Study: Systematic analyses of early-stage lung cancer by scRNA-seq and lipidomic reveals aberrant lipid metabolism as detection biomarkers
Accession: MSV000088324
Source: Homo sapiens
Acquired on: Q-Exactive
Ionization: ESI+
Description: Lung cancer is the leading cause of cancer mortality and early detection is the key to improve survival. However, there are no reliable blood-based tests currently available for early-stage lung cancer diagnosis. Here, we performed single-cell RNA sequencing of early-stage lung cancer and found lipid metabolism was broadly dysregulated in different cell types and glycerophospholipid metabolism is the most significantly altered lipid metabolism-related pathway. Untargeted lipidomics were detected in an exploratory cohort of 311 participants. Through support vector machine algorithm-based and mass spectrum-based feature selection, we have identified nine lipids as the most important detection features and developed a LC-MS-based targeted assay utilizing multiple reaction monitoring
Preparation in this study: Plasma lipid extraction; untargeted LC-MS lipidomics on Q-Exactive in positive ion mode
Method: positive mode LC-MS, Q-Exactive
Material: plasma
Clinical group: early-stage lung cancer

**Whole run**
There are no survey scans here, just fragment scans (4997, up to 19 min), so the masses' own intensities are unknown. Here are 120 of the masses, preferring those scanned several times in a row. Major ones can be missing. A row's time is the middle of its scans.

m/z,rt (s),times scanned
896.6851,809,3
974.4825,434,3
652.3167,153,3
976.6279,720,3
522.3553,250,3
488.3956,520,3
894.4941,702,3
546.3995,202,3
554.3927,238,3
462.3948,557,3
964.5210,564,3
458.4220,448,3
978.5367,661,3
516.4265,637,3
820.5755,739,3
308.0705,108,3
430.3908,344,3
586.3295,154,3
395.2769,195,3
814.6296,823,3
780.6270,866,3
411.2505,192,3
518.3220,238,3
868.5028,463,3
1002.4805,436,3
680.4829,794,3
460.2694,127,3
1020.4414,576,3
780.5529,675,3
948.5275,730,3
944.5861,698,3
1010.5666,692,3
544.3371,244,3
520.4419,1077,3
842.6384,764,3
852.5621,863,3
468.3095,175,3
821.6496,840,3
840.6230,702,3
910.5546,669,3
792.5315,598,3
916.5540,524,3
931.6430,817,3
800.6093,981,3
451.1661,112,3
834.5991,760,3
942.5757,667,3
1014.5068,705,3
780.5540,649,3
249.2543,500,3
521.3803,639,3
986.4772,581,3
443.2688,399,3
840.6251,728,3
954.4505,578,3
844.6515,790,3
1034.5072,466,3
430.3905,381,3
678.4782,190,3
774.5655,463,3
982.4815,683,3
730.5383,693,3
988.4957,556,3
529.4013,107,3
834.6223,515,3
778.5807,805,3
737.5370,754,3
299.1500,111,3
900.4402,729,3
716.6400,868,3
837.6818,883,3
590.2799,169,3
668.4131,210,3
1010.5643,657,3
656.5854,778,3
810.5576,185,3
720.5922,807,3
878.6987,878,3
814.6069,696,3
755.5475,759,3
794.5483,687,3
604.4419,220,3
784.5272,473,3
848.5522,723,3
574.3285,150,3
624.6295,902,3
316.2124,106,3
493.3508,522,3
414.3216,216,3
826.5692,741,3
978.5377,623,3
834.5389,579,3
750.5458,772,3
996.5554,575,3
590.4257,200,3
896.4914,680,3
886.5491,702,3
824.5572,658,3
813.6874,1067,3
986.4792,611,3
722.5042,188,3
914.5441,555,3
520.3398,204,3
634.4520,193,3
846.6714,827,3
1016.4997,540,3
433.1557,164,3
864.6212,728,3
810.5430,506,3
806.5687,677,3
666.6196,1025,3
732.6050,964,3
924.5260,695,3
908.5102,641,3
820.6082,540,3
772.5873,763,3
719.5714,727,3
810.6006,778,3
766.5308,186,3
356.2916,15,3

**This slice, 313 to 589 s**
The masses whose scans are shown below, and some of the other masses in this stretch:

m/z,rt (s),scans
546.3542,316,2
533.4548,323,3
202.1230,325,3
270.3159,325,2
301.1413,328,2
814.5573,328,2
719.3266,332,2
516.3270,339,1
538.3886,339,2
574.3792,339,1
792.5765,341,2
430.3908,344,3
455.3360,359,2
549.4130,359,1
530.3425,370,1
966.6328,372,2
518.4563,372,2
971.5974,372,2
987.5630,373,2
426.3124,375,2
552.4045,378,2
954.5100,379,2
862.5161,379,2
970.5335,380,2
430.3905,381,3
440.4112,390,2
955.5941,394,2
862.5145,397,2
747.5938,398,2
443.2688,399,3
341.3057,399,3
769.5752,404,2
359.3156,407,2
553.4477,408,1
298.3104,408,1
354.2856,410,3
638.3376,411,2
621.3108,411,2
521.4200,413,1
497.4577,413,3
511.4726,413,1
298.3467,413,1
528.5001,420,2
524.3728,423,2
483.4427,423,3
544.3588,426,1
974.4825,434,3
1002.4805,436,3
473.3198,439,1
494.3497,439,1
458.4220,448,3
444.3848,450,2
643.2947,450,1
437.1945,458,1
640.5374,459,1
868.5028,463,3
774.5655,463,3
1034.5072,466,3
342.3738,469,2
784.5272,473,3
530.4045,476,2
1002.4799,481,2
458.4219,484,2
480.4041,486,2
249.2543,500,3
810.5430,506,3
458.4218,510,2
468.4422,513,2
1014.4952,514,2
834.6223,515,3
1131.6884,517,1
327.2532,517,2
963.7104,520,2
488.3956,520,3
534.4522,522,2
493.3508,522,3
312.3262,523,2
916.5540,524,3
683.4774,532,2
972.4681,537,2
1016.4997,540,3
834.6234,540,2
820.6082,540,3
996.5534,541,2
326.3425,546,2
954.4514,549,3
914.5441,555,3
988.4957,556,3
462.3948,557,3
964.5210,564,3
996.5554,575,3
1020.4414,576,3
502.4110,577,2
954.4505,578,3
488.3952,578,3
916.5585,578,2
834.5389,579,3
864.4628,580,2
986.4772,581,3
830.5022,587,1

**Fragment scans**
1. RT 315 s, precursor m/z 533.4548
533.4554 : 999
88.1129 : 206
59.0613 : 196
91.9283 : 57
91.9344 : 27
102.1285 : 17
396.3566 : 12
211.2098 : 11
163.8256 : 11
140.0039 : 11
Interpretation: Ion formula C32H62NaO4+; adduct and structure open. Another ion of the same compound would help confirm this.

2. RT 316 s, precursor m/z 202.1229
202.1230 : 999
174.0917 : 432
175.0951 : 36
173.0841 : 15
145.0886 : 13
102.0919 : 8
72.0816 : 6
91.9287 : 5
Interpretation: [M+H]+ of C13H15NO; best candidate, uncertain: 6-ethoxy-2,4-dimethylquinoline, CCOc1ccc2nc(C)cc(C)c2c1.
Annotated peaks: 174.0917 C11H12NO+ (C2H4 lost); 202.1230 C13H16NO+ (precursor)
Candidates for C13H15NO [M+H]+, with the chance of each: 6-ethoxy-2,4-dimethylquinoline, CCOc1ccc2nc(C)cc(C)c2c1 (0.66); none of these (0.34)

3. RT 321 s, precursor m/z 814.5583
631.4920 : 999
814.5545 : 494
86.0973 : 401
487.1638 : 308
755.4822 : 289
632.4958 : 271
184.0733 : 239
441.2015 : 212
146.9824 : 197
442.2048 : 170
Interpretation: Likely the lipid PC 34:1;O2 (C42H82NO10P, [M+Na]+).
Annotated peaks: 86.0973 C5H12N+; 146.9824 C2H5NaO4P+; 814.5545 C42H82NNaO10P+ (precursor)

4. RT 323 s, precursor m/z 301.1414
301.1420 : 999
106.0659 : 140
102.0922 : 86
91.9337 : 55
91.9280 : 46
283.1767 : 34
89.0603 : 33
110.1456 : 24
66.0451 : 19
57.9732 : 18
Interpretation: By mass alone: 106.0659 C7H8N+, 89.0603 C4H9O2+. Often a marker: 89.0603 (polyethylene glycol unit); isomers are possible. No formula scored well. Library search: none.

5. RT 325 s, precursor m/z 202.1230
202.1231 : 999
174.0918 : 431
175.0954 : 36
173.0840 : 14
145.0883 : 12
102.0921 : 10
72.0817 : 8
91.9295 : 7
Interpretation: [M+H]+ of C13H15NO; best candidate, uncertain: 6-ethoxy-2,4-dimethylquinoline, CCOc1ccc2nc(C)cc(C)c2c1.
Annotated peaks: 174.0918 C11H12NO+ (C2H4 lost); 202.1231 C13H16NO+ (precursor)
Candidates for C13H15NO [M+H]+, with the chance of each: 6-ethoxy-2,4-dimethylquinoline, CCOc1ccc2nc(C)cc(C)c2c1 (0.66); none of these (0.34)

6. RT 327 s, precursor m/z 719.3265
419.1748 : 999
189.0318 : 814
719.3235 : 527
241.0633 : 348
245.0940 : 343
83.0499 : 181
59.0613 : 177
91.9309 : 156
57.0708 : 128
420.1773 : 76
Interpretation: By mass alone: 59.0613 C2H7N2+, 57.0708 C4H9+. No formula scored well. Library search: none.

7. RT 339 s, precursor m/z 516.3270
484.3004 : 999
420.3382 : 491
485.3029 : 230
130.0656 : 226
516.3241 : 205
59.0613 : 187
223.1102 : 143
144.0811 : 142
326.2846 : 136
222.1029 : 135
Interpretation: By mass alone: 144.0811 C10H10N+, 130.0656 C9H8N+, 59.0613 C2H7N2+. Often a marker: 130.0656 (indole methylene); isomers are possible. No formula scored well. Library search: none.

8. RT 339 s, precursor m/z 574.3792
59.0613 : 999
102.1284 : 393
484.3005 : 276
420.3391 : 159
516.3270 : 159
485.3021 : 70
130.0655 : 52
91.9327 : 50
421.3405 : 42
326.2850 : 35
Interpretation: By mass alone: 130.0655 C9H8N+, 102.1284 C6H16N+, 59.0613 C2H7N2+. No formula scored well. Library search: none.

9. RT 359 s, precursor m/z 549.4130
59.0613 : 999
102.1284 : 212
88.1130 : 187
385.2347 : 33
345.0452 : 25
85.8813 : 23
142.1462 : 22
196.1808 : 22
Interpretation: Tentative composition C28H57N2O8+. Another ion of the same compound would help confirm this.
Annotated peaks: 59.0613 C2H7N2+; 88.1130 C5H14N+; 102.1284 C6H16N+

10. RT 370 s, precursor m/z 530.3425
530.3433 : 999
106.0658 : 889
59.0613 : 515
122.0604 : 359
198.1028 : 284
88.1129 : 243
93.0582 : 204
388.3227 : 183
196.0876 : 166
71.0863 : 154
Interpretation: By mass alone: 106.0658 C7H8N+, 88.1129 C5H14N+, 71.0863 C5H11+, 59.0613 C2H7N2+. No formula scored well. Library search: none.

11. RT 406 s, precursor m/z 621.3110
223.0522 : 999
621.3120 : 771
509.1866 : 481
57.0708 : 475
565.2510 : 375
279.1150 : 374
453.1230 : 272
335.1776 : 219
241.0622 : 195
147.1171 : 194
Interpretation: Likely formula C33H50O7P2 ([M+H]+, ion C33H51O7P2+). Likely class: Benzene and substituted derivatives.
Annotated peaks: 57.0708 C4H9+; 147.1171 C11H15+; 241.0622 C11H14O4P+; 453.1230 C21H27O7P2+; 509.1866 C25H35O7P2+; 565.2510 C29H43O7P2+ (C4H8 lost); 621.3120 C33H51O7P2+ (precursor)

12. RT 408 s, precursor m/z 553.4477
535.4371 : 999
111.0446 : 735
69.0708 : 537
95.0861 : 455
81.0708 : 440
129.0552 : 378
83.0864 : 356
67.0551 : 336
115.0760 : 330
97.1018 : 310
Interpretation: The ion is best explained as C33H61O6+.
Annotated peaks: 67.0551 C5H7+; 69.0708 C5H9+; 81.0708 C6H9+; 83.0864 C6H11+; 95.0861 C7H11+; 97.1018 C7H13+; 111.0446 C6H7O2+; 115.0760 C6H11O2+; 129.0552 C6H9O3+; 535.4371 C33H59O5+ (H2O lost)

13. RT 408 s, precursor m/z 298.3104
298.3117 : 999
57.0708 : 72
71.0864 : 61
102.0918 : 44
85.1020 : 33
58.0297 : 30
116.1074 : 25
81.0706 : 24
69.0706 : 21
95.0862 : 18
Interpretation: Likely formula C19H39NO ([M+H]+, ion C19H40NO+). Likely class: Fatty Acyls.
Annotated peaks: 57.0708 C4H9+; 58.0297 C2H4NO+; 69.0706 C5H9+; 71.0864 C5H11+; 81.0706 C6H9+; 85.1020 C6H13+; 95.0862 C7H11+; 102.0918 C5H12NO+; 116.1074 C6H14NO+; 298.3117 C19H40NO+ (precursor)
Candidates for C19H39NO [M+H]+, with the chance of each: N-methyloctadecanamide, CCCCCCCCCCCCCCCCCC(=O)NC (0.49); nonadecanamide, CCCCCCCCCCCCCCCCCCC(N)=O (0.07); none of these (0.44)

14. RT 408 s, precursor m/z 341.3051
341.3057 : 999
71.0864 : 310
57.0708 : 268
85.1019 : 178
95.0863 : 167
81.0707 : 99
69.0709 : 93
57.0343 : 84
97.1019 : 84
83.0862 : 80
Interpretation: Ion formula C21H41O3+; adduct and structure open. Likely class: Glycerolipids. May be an in-source fragment.
Annotated peaks: 57.0343 C3H5O+; 57.0708 C4H9+; 69.0709 C5H9+; 71.0864 C5H11+; 81.0707 C6H9+; 83.0862 C6H11+; 85.1019 C6H13+; 95.0863 C7H11+; 97.1019 C7H13+; 341.3057 C21H41O3+ (precursor)

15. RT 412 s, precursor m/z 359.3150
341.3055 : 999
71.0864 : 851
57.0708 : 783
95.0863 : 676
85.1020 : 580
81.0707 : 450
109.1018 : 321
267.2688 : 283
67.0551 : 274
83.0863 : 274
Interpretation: C21H42O4, seen as [M+H]+: MG 18:0. Branching and the place of the chain on the backbone are not determined. Belongs to monoacylglycerol.
Annotated peaks: 57.0708 C4H9+; 67.0551 C5H7+; 71.0864 C5H11+; 81.0707 C6H9+; 83.0863 C6H11+; 85.1020 C6H13+; 95.0863 C7H11+; 109.1018 C8H13+; 267.2688 C18H35O+ (C3H8O3 lost); 341.3055 C21H41O3+ (H2O lost)

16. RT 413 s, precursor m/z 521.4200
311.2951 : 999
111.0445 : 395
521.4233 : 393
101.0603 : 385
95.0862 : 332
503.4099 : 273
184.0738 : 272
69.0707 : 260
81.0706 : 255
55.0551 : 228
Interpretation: Precursor ion composition C32H57O5+; no structure assigned.
Annotated peaks: 55.0551 C4H7+; 69.0707 C5H9+; 81.0706 C6H9+; 95.0862 C7H11+; 101.0603 C5H9O2+; 111.0445 C6H7O2+; 311.2951 C20H39O2+; 503.4099 C32H55O4+ (H2O lost); 521.4233 C32H57O5+ (precursor)

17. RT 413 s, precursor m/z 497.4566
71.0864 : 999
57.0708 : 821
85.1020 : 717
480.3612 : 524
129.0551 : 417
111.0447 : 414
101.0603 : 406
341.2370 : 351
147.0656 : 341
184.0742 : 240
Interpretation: Ion formula C31H61O4+; adduct and structure open. Likely class: Fatty Acyls.
Annotated peaks: 57.0708 C4H9+; 71.0864 C5H11+; 85.1020 C6H13+; 101.0603 C5H9O2+; 111.0447 C6H7O2+; 129.0551 C6H9O3+; 147.0656 C6H11O4+

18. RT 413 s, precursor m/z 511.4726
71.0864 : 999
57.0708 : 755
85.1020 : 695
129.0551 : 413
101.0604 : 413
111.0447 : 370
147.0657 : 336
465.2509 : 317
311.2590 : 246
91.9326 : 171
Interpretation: Ion formula C32H63O4+; adduct and structure open. Likely class: Fatty Acyls.
Annotated peaks: 57.0708 C4H9+; 71.0864 C5H11+; 85.1020 C6H13+; 101.0604 C5H9O2+; 111.0447 C6H7O2+; 129.0551 C6H9O3+; 147.0657 C6H11O4+; 311.2590 C19H35O3+

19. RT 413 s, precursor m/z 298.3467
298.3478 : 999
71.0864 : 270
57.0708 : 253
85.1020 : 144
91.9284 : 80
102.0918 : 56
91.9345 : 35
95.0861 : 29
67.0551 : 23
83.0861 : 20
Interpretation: Ion formula C20H44N+; adduct and structure open. Likely class: Organonitrogen compounds.
Annotated peaks: 57.0708 C4H9+; 71.0864 C5H11+; 83.0861 C6H11+; 85.1020 C6H13+; 298.3478 C20H44N+ (precursor)

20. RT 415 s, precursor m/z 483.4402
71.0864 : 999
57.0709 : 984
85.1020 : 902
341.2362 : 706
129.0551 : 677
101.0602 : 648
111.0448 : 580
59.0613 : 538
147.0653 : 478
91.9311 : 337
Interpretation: Likely formula C30H58O4 ([M+H]+, ion C30H59O4+). Likely class: Fatty Acyls.
Annotated peaks: 57.0709 C4H9+; 71.0864 C5H11+; 85.1020 C6H13+; 101.0602 C5H9O2+; 111.0448 C6H7O2+; 129.0551 C6H9O3+; 147.0653 C6H11O4+
Candidates for C30H58O4 [M+H]+, with the chance of each: bis(10-methylundecyl) hexanedioate, CC(C)CCCCCCCCCOC(=O)CCCCC(=O)OCCCCCCCCCC(C)C (0.17); didodecyl hexanedioate, CCCCCCCCCCCCOC(=O)CCCCC(=O)OCCCCCCCCCCCC (0.15); bis(2-ethyldecyl) hexanedioate, CCCCCCCCC(CC)COC(=O)CCCCC(=O)OCC(CC)CCCCCCCC (0.05); bis(2-butyloctyl) hexanedioate, CCCCCCC(CCCC)COC(=O)CCCCC(=O)OCC(CCCC)CCCCCC (0.04); none of these (0.59)

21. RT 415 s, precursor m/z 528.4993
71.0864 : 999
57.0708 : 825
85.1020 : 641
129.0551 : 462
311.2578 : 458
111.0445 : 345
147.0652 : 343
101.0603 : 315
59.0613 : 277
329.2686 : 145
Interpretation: Ion formula C32H66NO4+; adduct and structure open. Likely class: Fatty Acyls.
Annotated peaks: 57.0708 C4H9+; 71.0864 C5H11+; 85.1020 C6H13+; 101.0603 C5H9O2+; 111.0445 C6H7O2+; 129.0551 C6H9O3+; 147.0652 C6H11O4+; 329.2686 C19H37O4+

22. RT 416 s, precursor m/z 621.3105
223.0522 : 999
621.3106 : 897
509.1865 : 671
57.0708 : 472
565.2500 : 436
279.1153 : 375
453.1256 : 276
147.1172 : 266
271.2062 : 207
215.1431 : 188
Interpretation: Likely formula C33H50O7P2 ([M+H]+, ion C33H51O7P2+). Likely class: Benzene and substituted derivatives.
Annotated peaks: 57.0708 C4H9+; 147.1172 C11H15+; 215.1431 C15H19O+; 271.2062 C19H27O+; 453.1256 C21H27O7P2+; 509.1865 C25H35O7P2+; 565.2500 C29H43O7P2+ (C4H8 lost); 621.3106 C33H51O7P2+ (precursor)

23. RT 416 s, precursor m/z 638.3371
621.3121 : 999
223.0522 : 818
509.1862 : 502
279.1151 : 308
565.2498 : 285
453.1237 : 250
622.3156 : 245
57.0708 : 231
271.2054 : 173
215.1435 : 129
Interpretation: Comes out with scan 11, and together they fit one molecule, C33H50O7P2, as [M+H]+ there and [M+NH4]+ here. [M+NH4]+ of C33H50O7P2; best candidate, uncertain: CC(C)(C)c1ccc(OP2OCC3(CO2)COP(=O)(Oc2ccc(C(C)(C)C)cc2C(C)(C)C)OC3)c(C(C)(C)C)c1.
Annotated peaks: 57.0708 C4H9+; 215.1435 C15H19O+; 271.2054 C19H27O+; 453.1237 C21H27O7P2+; 509.1862 C25H35O7P2+; 565.2498 C29H43O7P2+ (C4H11N lost); 621.3121 C33H51O7P2+ (NH3 lost)
Candidates for C33H50O7P2 [M+NH4]+, with the chance of each: CC(C)(C)c1ccc(OP2OCC3(CO2)COP(=O)(Oc2ccc(C(C)(C)C)cc2C(C)(C)C)OC3)c(C(C)(C)C)c1 (0.55); none of these (0.45)

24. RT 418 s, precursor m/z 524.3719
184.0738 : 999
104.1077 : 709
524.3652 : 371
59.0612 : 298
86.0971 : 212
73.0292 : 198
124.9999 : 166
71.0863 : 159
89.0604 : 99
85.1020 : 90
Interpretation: Fragments are those of a lysophosphatidylcholine. Mass fits LPC 18:0, C26H54NO7P, as [M+H]+.
Annotated peaks: 71.0863 C5H11+; 73.0292 C3H5O2+; 85.1020 C6H13+; 86.0971 C5H12N+; 104.1077 C5H14NO+; 124.9999 C2H6O4P+

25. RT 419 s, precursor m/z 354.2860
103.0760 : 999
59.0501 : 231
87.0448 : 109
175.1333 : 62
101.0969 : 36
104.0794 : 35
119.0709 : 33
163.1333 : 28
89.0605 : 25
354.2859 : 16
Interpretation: Likely formula C17H36O6 ([M+NH4]+, ion C17H40NO6+). Likely class: Organooxygen compounds.
Annotated peaks: 59.0501 C3H7O+; 87.0448 C4H7O2+; 103.0760 C5H11O2+; 175.1333 C9H19O3+; 354.2859 C17H40NO6+ (precursor)
Candidates for C17H36O6 [M+NH4]+, with the chance of each: CCCCOCCOCCOCOCCOCCOCCCC (0.42); none of these (0.58)

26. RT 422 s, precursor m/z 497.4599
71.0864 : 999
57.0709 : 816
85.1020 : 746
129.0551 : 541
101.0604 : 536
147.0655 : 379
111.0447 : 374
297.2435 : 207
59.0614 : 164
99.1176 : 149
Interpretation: Ion formula C31H61O4+; adduct and structure open. Likely class: Fatty Acyls.
Annotated peaks: 57.0709 C4H9+; 71.0864 C5H11+; 85.1020 C6H13+; 99.1176 C7H15+; 101.0604 C5H9O2+; 111.0447 C6H7O2+; 129.0551 C6H9O3+; 147.0655 C6H11O4+; 297.2435 C18H33O3+

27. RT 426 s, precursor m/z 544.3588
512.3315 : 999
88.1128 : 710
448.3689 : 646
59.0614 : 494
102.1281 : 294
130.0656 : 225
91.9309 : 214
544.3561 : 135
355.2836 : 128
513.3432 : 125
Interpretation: By mass alone: 130.0656 C9H8N+, 102.1281 C6H16N+, 88.1128 C5H14N+, 59.0614 C2H7N2+. Often a marker: 130.0656 (indole methylene); isomers are possible. No formula scored well. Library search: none.

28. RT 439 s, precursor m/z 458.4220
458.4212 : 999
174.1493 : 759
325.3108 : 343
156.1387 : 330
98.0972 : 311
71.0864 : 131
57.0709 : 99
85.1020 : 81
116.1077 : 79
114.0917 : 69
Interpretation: Ion formula C27H56NO4+; adduct and structure open. Likely class: Fatty Acyls.
Annotated peaks: 57.0709 C4H9+; 71.0864 C5H11+; 85.1020 C6H13+; 98.0972 C6H12N+; 114.0917 C6H12NO+; 116.1077 C6H14NO+; 156.1387 C9H18NO+; 174.1493 C9H20NO2+; 325.3108 C21H41O2+; 458.4212 C27H56NO4+ (precursor)

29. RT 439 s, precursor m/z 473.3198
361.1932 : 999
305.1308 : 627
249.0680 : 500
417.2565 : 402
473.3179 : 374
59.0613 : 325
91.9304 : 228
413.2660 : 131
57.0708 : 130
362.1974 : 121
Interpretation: Likely formula C29H45O3P ([M+H]+, ion C29H46O3P+). Likely class: Benzene and substituted derivatives.
Annotated peaks: 57.0708 C4H9+; 249.0680 C13H14O3P+; 305.1308 C17H22O3P+; 361.1932 C21H30O3P+; 417.2565 C25H38O3P+ (C4H8 lost); 473.3179 C29H46O3P+ (precursor)
Candidates for C29H45O3P [M+H]+, with the chance of each: CC(C)(C)c1ccc(OP(C)(=O)Oc2ccc(C(C)(C)C)cc2C(C)(C)C)c(C(C)(C)C)c1 (0.25); bis(2,4-ditert-butylphenyl) methyl phosphite, COP(Oc1ccc(C(C)(C)C)cc1C(C)(C)C)Oc1ccc(C(C)(C)C)cc1C(C)(C)C (0.14); Cc1cc(C(C)(C)C)c(OP(O)Oc2ccc(C(C)(C)C)cc2C(C)(C)C)c(C(C)(C)C)c1 (0.11); none of these (0.50)

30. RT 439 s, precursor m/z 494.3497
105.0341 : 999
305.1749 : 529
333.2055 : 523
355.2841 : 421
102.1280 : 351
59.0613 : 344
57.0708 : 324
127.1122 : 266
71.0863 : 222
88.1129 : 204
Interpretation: Ion formula C28H48NO6+; adduct and structure open. Likely class: Glycerolipids.
Annotated peaks: 57.0708 C4H9+; 71.0863 C5H11+; 105.0341 C7H5O+; 127.1122 C8H15O+; 305.1749 C18H25O4+; 355.2841 C21H39O4+

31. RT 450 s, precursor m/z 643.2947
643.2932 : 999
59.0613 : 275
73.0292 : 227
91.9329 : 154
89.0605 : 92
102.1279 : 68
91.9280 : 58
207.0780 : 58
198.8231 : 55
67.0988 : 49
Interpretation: Tentative composition C33H50NaO7P2+. Another ion of the same compound would help confirm this.

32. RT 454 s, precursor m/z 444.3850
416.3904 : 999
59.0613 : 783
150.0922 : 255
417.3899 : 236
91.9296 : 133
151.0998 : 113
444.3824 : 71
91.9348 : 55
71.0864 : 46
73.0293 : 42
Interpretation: Mass differences fit CO to 416.3904. By mass alone: 59.0613 C2H7N2+. No formula scored well. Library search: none.

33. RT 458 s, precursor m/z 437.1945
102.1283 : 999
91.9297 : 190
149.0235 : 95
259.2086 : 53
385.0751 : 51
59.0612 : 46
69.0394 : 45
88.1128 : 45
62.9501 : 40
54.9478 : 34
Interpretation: Candidate ion formulas, none certain: C22H30KN4O3+, score 0.63. The first would be C22H30N4O3 as [M+K]+. Under C22H30KN4O3+: assigned product ions: 259.2086 C18H27O+, 102.1283 C6H16N+, 88.1128 C5H14N+, 59.0612 C2H7N2+. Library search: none.

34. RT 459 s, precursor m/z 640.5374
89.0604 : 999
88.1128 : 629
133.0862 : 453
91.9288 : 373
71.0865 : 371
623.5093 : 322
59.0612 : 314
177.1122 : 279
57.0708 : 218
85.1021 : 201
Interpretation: Ion formula C34H74NO9+; adduct and structure open. Likely class: Organooxygen compounds.
Annotated peaks: 57.0708 C4H9+; 71.0865 C5H11+; 85.1021 C6H13+; 623.5093 C34H71O9+ (NH3 lost)

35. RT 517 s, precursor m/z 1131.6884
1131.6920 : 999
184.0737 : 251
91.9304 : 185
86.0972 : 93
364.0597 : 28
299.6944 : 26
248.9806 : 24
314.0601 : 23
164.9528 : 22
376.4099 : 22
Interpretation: By mass alone: 86.0972 C5H12N+. No formula scored well. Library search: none.

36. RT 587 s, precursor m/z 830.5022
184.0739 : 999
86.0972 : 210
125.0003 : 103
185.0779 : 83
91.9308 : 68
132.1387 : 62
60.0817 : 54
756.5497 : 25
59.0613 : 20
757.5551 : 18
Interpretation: By mass alone: 132.1387 C7H18NO+, 86.0972 C5H12N+, 60.0817 C3H10N+. No formula scored well. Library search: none.

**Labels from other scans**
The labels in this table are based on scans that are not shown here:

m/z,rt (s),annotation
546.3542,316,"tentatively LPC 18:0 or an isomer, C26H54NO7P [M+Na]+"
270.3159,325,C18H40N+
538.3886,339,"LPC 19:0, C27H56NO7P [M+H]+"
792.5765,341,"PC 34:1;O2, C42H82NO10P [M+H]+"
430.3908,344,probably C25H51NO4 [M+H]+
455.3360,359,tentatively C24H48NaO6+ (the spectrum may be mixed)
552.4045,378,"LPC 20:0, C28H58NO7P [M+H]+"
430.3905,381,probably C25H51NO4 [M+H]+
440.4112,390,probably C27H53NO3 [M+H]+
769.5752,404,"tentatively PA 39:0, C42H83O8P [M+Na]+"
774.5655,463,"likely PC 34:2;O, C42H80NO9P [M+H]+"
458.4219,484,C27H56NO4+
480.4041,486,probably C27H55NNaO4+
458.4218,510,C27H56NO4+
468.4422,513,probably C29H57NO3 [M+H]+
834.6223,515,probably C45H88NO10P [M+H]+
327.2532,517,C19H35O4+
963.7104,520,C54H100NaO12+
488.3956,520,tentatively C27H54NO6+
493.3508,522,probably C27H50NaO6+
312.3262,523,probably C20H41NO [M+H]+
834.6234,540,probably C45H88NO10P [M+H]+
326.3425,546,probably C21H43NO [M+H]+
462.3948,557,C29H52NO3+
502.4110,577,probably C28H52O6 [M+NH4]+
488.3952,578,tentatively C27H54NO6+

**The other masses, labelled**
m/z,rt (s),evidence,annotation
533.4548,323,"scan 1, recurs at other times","probably C32H62NaO4+ (perhaps background, or a peak's tail)"
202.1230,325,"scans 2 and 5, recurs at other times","tentatively 6-ethoxy-2,4-dimethylquinoline, C13H15NO [M+H]+ (perhaps background, or a peak's tail)"
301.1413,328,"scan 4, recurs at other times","not assigned (perhaps background, or a peak's tail)"
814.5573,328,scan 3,"likely PC 34:1;O2, C42H82NO10P [M+Na]+"
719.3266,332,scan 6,not assigned
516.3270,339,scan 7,not assigned
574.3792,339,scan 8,not assigned
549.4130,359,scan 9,tentatively C28H57N2O8+
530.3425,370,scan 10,not assigned
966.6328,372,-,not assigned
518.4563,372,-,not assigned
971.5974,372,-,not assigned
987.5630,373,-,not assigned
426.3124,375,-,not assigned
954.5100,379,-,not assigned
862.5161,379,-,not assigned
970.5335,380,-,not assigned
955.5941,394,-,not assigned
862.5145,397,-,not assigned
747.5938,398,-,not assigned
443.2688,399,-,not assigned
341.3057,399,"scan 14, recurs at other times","C21H41O3+ (perhaps background, or a peak's tail)"
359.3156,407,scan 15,"putatively MG 18:0, C21H42O4 [M+H]+"
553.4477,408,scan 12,C33H61O6+
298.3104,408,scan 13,probably C19H39NO [M+H]+
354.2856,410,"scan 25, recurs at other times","probably C17H36O6 [M+NH4]+ (perhaps background, or a peak's tail)"
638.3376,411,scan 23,"tentatively CC(C)(C)c1ccc(OP2OCC3(CO2)COP(=O)(Oc2ccc(C(C)(C)C)cc2C(C)(C)C)OC3)c(C(C)(C)C)c1, C33H50O7P2 [M+NH4]+, usually a lab contaminant"
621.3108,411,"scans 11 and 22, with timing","probably [M+H]+ of the molecule that gives 638.3376 (C33H50O7P2), usually a lab contaminant"
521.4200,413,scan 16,C32H57O5+
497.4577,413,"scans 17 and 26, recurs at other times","C31H61O4+ (perhaps background, or a peak's tail)"
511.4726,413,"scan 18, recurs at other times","C32H63O4+ (perhaps background, or a peak's tail)"
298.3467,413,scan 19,C20H44N+
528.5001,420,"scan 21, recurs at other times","C32H66NO4+ (perhaps background, or a peak's tail)"
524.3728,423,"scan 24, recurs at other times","LPC 18:0, C26H54NO7P [M+H]+ (perhaps background, or a peak's tail)"
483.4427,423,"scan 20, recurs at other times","probably C30H58O4 [M+H]+ (perhaps background, or a peak's tail)"
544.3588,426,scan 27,not assigned
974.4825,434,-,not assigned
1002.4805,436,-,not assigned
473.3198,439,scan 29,probably C29H45O3P [M+H]+
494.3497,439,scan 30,C28H48NO6+
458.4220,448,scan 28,C27H56NO4+
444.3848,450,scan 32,not assigned
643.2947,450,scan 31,tentatively C33H50NaO7P2+
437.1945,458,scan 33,not assigned
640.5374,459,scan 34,C34H74NO9+
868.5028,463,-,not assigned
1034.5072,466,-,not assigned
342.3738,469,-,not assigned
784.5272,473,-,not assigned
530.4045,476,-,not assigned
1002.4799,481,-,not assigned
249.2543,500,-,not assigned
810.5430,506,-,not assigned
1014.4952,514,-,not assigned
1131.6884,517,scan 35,not assigned
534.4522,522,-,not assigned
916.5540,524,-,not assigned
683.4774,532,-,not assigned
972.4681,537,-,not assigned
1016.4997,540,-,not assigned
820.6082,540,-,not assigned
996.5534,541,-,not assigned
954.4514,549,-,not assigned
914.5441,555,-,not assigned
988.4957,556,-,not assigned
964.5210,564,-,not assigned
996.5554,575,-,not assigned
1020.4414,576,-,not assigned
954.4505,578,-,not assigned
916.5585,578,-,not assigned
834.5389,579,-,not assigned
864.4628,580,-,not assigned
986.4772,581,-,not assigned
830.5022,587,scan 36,not assigned

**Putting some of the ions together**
- At 411 s, 2 masses probably come from one molecule, tentatively CC(C)(C)c1ccc(OP2OCC3(CO2)COP(=O)(Oc2ccc(C(C)(C)C)cc2C(C)(C)C)OC3)c(C(C)(C)C)c1 (C33H50O7P2), usually a lab contaminant: 638.3376 [M+NH4]+ and 621.3108 [M+H]+.